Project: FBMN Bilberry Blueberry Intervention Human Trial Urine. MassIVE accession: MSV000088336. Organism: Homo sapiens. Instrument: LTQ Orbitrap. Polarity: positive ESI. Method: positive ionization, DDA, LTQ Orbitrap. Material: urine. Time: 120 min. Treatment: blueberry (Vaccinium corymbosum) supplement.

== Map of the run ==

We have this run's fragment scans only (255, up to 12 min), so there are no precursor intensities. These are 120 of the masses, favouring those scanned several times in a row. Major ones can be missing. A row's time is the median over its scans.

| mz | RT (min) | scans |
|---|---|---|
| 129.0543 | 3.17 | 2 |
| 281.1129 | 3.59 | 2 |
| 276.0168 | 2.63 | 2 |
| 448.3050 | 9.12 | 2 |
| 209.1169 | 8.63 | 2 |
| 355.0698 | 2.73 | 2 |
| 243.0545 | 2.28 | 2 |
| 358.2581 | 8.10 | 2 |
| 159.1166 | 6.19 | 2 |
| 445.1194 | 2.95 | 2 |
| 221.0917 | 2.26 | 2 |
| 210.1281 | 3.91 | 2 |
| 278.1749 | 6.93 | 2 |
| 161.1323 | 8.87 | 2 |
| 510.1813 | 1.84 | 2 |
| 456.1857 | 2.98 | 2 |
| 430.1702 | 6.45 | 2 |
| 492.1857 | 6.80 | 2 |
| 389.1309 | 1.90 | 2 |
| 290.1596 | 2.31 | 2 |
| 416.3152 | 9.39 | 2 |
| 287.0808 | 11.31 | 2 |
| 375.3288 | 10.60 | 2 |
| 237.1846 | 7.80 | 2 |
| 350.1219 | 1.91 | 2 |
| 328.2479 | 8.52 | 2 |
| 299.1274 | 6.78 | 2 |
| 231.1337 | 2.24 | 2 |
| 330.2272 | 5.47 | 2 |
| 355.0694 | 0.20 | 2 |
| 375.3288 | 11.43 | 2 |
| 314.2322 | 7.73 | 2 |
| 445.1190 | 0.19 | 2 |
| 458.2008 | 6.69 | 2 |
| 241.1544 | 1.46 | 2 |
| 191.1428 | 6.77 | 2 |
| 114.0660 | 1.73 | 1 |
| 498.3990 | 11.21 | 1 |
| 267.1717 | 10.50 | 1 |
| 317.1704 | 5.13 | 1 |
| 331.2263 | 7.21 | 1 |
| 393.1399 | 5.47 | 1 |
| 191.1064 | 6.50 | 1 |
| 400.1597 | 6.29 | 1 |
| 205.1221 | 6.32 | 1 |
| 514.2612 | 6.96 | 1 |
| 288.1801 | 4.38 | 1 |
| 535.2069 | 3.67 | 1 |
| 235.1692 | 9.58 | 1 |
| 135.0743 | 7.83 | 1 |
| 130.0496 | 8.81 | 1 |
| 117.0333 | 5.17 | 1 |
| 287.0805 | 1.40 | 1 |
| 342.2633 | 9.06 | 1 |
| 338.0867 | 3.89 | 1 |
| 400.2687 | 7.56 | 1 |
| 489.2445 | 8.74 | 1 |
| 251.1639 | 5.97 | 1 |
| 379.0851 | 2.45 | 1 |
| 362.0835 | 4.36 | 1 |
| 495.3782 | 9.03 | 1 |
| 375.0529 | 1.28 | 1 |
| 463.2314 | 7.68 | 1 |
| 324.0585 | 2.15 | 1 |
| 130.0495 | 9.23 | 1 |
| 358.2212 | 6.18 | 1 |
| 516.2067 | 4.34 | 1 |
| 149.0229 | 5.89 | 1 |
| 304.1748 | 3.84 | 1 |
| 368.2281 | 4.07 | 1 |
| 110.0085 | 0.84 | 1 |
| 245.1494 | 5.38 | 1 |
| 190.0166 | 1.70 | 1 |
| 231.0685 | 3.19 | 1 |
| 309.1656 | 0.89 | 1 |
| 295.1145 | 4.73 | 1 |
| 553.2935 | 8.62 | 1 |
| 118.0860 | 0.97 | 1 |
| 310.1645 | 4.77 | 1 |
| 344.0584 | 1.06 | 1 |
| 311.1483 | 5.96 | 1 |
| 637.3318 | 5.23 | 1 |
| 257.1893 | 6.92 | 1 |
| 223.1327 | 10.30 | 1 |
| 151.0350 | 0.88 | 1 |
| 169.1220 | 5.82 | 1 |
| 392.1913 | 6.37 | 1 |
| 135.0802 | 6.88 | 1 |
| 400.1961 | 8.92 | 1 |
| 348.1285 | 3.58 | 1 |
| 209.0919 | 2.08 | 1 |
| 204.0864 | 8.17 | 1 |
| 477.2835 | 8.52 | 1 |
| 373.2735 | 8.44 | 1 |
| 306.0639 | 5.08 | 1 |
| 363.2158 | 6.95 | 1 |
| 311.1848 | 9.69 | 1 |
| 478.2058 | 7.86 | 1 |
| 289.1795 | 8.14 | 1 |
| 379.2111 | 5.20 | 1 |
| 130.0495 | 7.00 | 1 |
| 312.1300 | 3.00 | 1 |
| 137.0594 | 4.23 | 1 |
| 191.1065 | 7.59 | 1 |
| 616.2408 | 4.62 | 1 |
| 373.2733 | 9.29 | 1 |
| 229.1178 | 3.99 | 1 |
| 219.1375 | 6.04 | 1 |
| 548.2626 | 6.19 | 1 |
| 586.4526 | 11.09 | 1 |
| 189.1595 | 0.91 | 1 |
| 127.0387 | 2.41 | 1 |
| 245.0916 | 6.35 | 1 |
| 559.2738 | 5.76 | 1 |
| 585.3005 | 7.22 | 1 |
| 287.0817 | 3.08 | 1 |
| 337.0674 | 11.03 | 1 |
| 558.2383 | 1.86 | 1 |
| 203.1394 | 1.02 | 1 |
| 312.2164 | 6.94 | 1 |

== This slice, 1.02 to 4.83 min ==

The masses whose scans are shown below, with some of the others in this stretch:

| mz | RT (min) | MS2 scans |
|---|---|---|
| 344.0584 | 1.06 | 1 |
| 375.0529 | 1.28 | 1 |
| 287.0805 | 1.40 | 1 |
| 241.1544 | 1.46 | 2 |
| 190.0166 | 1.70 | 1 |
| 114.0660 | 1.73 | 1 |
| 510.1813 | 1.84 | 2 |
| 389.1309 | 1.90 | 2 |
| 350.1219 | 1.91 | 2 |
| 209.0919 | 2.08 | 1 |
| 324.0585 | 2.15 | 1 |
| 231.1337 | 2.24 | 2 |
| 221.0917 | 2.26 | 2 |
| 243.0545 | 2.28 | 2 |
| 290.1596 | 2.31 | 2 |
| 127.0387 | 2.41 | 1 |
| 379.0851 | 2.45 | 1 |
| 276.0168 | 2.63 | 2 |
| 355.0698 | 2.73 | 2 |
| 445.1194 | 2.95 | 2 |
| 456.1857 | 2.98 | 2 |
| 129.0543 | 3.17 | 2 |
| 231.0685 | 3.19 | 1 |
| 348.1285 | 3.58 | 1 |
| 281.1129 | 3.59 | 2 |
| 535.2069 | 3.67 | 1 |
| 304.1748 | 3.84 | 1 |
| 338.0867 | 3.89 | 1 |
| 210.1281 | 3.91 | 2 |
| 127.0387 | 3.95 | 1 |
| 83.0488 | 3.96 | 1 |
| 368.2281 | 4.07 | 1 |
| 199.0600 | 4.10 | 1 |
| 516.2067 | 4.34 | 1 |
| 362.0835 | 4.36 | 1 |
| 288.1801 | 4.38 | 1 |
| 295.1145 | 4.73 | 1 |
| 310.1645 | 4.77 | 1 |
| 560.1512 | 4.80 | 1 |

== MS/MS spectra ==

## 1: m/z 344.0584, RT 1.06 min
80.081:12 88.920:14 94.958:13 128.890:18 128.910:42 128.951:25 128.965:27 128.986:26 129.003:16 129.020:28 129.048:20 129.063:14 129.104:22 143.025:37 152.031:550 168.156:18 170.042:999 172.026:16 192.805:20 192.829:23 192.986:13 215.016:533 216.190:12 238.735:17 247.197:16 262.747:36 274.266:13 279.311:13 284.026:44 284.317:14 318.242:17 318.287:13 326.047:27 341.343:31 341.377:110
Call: Ion C11H15NNaO10+, likely [M+Na]+ of C11H15NO10; structure open. Confidence 0.93. Likely class: Carboxylic acids and derivatives.
Peak assignments:
215.016: C6H8NaO7+
170.042: C5H9NNaO4+
152.031: C5H7NNaO3+
Possible structures for C11H15NO10 [M+Na]+ (probability):
O=C(O)CCC(NC(=O)CC(O)(CC(=O)O)C(=O)O)C(=O)O (16%)
O=C(O)CCC(NC(=O)C(O)(CC(=O)O)CC(=O)O)C(=O)O (5%)
NC(CCC(=O)OC(CC(=O)O)(CC(=O)O)C(=O)O)C(=O)O (5%)
NC(CCC(=O)O)C(=O)OC(CC(=O)O)(CC(=O)O)C(=O)O (4%)
not listed (70%)

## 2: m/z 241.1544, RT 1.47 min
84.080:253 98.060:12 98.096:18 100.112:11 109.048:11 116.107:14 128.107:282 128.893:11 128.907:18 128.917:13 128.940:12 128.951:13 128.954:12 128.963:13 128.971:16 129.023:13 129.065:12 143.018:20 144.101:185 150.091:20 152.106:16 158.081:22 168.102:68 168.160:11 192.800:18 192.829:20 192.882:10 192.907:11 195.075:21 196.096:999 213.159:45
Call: Composition C12H21N2O3+; not identified further. Confidence 0.95.
Peak assignments:
213.159: C11H21N2O2+ (CO lost)
196.096: C10H14NO3+ (C2H7N lost)
168.102: C9H14NO2+ (C3H7NO lost)
144.101: C7H14NO2+ (C5H7NO lost)
128.107: C7H14NO+
84.080: C5H10N+

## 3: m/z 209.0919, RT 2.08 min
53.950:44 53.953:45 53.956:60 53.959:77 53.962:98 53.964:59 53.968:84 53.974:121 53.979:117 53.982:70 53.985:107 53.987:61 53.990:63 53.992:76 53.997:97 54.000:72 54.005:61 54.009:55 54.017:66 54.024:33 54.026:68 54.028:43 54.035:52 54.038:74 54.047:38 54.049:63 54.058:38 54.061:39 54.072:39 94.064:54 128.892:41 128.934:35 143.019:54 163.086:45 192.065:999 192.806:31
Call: Composition C10H13N2O3+; not identified further. Confidence 0.97.
Peak assignments:
192.065: C10H10NO3+ (NH3 lost)
163.086: C9H11N2O+ (CH2O2 lost)
94.064: C6H8N+
53.997: C2NO+

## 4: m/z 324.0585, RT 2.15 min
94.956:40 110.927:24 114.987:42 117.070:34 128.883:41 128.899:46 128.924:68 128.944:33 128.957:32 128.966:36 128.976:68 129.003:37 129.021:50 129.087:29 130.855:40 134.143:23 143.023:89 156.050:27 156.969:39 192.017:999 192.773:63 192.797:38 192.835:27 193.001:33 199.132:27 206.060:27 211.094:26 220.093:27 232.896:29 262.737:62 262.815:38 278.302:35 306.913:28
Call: Best ion formula, uncertain: C9H15N3O8P+. Confidence 0.85. Likely class: Pyrimidine nucleosides.
Peak assignments:
192.017: C4H7N3O4P+

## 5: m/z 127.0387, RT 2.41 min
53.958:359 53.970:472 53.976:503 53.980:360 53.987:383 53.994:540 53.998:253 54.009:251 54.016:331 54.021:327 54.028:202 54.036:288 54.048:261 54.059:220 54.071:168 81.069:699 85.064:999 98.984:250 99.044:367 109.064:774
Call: Best ion formula, uncertain: C6H7O3+. Much of the strong signal is not assigned to this ion.

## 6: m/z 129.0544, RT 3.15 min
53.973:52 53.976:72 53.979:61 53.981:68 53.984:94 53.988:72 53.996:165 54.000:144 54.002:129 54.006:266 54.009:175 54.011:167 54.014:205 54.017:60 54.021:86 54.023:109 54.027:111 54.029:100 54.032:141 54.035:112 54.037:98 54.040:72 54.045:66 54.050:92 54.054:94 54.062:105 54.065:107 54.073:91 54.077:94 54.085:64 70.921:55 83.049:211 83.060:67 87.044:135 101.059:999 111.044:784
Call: Composition C6H9O3+; not identified further. Confidence 0.99.
Peak assignments:
111.044: C6H7O2+ (H2O lost)
101.059: C5H9O2+ (CO lost)
87.044: C4H7O2+ (C2H2O lost)
83.049: C5H7O+ (CH2O2 lost)

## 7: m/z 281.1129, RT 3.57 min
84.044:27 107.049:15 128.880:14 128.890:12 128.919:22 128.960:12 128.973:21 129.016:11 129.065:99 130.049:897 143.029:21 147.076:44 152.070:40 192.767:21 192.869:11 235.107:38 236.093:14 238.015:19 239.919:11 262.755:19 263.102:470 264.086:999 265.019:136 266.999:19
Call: Ion C13H17N2O5+, likely [M+H]+ of C13H16N2O5; structure open. Confidence 0.98. Likely class: Carboxylic acids and derivatives.
Peak assignments:
264.086: C13H14NO5+ (NH3 lost)
263.102: C13H15N2O4+ (H2O lost)
147.076: C5H11N2O3+
130.049: C5H8NO3+
129.065: C5H9N2O2+

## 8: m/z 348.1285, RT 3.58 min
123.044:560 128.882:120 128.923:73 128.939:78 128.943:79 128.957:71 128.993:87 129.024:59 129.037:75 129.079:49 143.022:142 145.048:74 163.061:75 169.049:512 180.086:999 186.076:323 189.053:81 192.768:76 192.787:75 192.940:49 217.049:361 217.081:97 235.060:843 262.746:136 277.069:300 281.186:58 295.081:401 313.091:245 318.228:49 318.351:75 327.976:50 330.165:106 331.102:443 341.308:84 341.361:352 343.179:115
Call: Composition C14H22NO9+; not identified further. Confidence 0.94.
Peak assignments:
331.102: C14H19O9+ (NH3 lost)
313.091: C14H17O8+ (H2O + NH3 lost)
295.081: C14H15O7+ (2 H2O + NH3 lost)
277.069: C14H13O6+
235.060: C12H11O5+
217.049: C12H9O4+
186.076: C8H12NO4+
180.086: C6H14NO5+
169.049: C8H9O4+
145.048: C6H9O4+
123.044: C7H7O2+

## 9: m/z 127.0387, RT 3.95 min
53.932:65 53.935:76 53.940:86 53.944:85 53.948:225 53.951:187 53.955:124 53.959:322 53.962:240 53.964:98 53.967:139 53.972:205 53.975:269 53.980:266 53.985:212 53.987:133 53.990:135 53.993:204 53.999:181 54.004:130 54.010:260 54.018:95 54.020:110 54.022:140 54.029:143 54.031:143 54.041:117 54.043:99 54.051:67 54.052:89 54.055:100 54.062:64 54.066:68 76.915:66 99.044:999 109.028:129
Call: Best ion formula, uncertain: C6H7O3+. Much of the strong signal is not assigned to this ion.

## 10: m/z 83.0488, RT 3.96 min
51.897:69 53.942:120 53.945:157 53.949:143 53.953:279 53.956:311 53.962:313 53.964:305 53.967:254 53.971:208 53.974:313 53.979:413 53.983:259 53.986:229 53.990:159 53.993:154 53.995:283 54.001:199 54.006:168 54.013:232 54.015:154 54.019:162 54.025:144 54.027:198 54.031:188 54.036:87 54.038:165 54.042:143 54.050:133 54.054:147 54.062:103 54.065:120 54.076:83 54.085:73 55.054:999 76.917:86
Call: Best ion formula, uncertain: C5H7O+. Possibly formed in the source. Much of the strong signal is not assigned to this ion.

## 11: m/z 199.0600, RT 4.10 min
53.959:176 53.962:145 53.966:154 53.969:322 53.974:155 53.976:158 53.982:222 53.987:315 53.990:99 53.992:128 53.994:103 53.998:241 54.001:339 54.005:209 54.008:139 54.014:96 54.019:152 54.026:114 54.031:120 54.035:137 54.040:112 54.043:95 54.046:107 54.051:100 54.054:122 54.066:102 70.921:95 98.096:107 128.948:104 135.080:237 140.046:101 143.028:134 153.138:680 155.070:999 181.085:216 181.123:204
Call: Best ion formula, uncertain: C9H11O5+. Much of the strong signal is not assigned to this ion.

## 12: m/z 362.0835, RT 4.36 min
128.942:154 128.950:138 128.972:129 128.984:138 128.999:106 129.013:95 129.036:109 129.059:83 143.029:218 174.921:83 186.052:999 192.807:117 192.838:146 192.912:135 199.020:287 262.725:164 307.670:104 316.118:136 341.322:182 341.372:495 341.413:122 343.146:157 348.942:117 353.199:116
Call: Best ion formula, uncertain: C15H17NNaO8+. Another ion of the same compound would help confirm this. Much of the strong signal is not assigned to this ion.

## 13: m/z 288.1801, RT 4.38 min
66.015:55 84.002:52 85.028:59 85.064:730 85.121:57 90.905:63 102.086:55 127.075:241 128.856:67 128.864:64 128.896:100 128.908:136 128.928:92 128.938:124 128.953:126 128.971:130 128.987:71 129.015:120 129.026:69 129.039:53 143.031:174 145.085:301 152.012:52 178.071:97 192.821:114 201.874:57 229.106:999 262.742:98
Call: Composition C14H26NO5+; not identified further. Confidence 0.97.
Peak assignments:
229.106: C11H17O5+ (C3H9N lost)
178.071: C6H12NO5+
145.085: C7H13O3+
127.075: C7H11O2+
85.064: C5H9O+
85.028: C4H5O2+

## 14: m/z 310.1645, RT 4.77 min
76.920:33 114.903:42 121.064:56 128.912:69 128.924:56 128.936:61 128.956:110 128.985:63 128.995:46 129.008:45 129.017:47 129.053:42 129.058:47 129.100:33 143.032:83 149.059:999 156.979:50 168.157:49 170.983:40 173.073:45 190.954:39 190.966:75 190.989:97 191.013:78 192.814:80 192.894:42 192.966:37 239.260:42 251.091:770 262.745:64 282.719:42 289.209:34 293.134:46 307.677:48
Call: Composition C16H24NO5+; not identified further. Confidence 0.91.
Peak assignments:
251.091: C13H15O5+ (C3H9N lost)
149.059: C9H9O2+
129.017: C5H5O4+
121.064: C8H9O+

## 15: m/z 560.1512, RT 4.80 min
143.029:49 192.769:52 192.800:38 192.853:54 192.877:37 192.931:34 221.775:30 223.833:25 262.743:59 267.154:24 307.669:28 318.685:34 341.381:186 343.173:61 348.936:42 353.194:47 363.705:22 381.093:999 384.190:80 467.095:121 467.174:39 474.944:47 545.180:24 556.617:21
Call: Formula candidates: C26H30N3O7S2+ 0.11.

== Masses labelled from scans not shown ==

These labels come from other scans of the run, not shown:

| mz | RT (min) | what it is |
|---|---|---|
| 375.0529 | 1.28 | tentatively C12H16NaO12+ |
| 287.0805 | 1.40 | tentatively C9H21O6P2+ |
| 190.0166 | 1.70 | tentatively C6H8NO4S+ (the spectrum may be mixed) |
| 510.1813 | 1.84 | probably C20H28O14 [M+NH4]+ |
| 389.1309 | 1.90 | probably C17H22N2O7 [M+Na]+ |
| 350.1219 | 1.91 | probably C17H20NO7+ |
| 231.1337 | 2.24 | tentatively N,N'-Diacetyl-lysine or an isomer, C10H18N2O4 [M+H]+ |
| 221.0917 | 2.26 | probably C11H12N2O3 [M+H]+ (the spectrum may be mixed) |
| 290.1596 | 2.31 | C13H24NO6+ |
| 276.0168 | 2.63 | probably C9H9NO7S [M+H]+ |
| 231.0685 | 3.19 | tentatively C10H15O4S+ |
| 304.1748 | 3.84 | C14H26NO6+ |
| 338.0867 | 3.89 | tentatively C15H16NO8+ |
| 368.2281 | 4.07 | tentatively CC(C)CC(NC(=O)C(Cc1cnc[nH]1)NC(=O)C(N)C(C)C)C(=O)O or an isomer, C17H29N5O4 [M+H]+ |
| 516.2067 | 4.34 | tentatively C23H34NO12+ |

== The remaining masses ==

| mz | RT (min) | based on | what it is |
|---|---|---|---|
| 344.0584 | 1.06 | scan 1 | probably C11H15NO10 [M+Na]+ |
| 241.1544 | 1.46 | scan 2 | C12H21N2O3+ |
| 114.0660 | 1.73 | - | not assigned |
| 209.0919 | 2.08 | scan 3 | C10H13N2O3+ |
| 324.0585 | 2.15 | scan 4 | tentatively C9H15N3O8P+ |
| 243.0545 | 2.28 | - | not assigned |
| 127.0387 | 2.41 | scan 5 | tentatively C6H7O3+ (the spectrum may be mixed) |
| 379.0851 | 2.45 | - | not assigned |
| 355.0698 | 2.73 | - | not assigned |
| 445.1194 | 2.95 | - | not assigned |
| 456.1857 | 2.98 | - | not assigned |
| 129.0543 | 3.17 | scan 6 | C6H9O3+ |
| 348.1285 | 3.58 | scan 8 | C14H22NO9+ |
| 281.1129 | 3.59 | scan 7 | probably C13H16N2O5 [M+H]+ |
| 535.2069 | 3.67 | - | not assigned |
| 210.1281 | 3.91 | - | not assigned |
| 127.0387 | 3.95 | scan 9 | tentatively C6H7O3+ (the spectrum may be mixed) |
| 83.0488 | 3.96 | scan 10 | tentatively C5H7O+ (the spectrum may be mixed) |
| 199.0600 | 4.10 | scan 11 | tentatively C9H11O5+ (the spectrum may be mixed) |
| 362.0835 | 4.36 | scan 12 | tentatively C15H17NNaO8+ (the spectrum may be mixed) |
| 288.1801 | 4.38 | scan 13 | C14H26NO5+ |
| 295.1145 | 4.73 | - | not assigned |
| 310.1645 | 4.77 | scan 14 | C16H24NO5+ |
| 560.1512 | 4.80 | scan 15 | not assigned |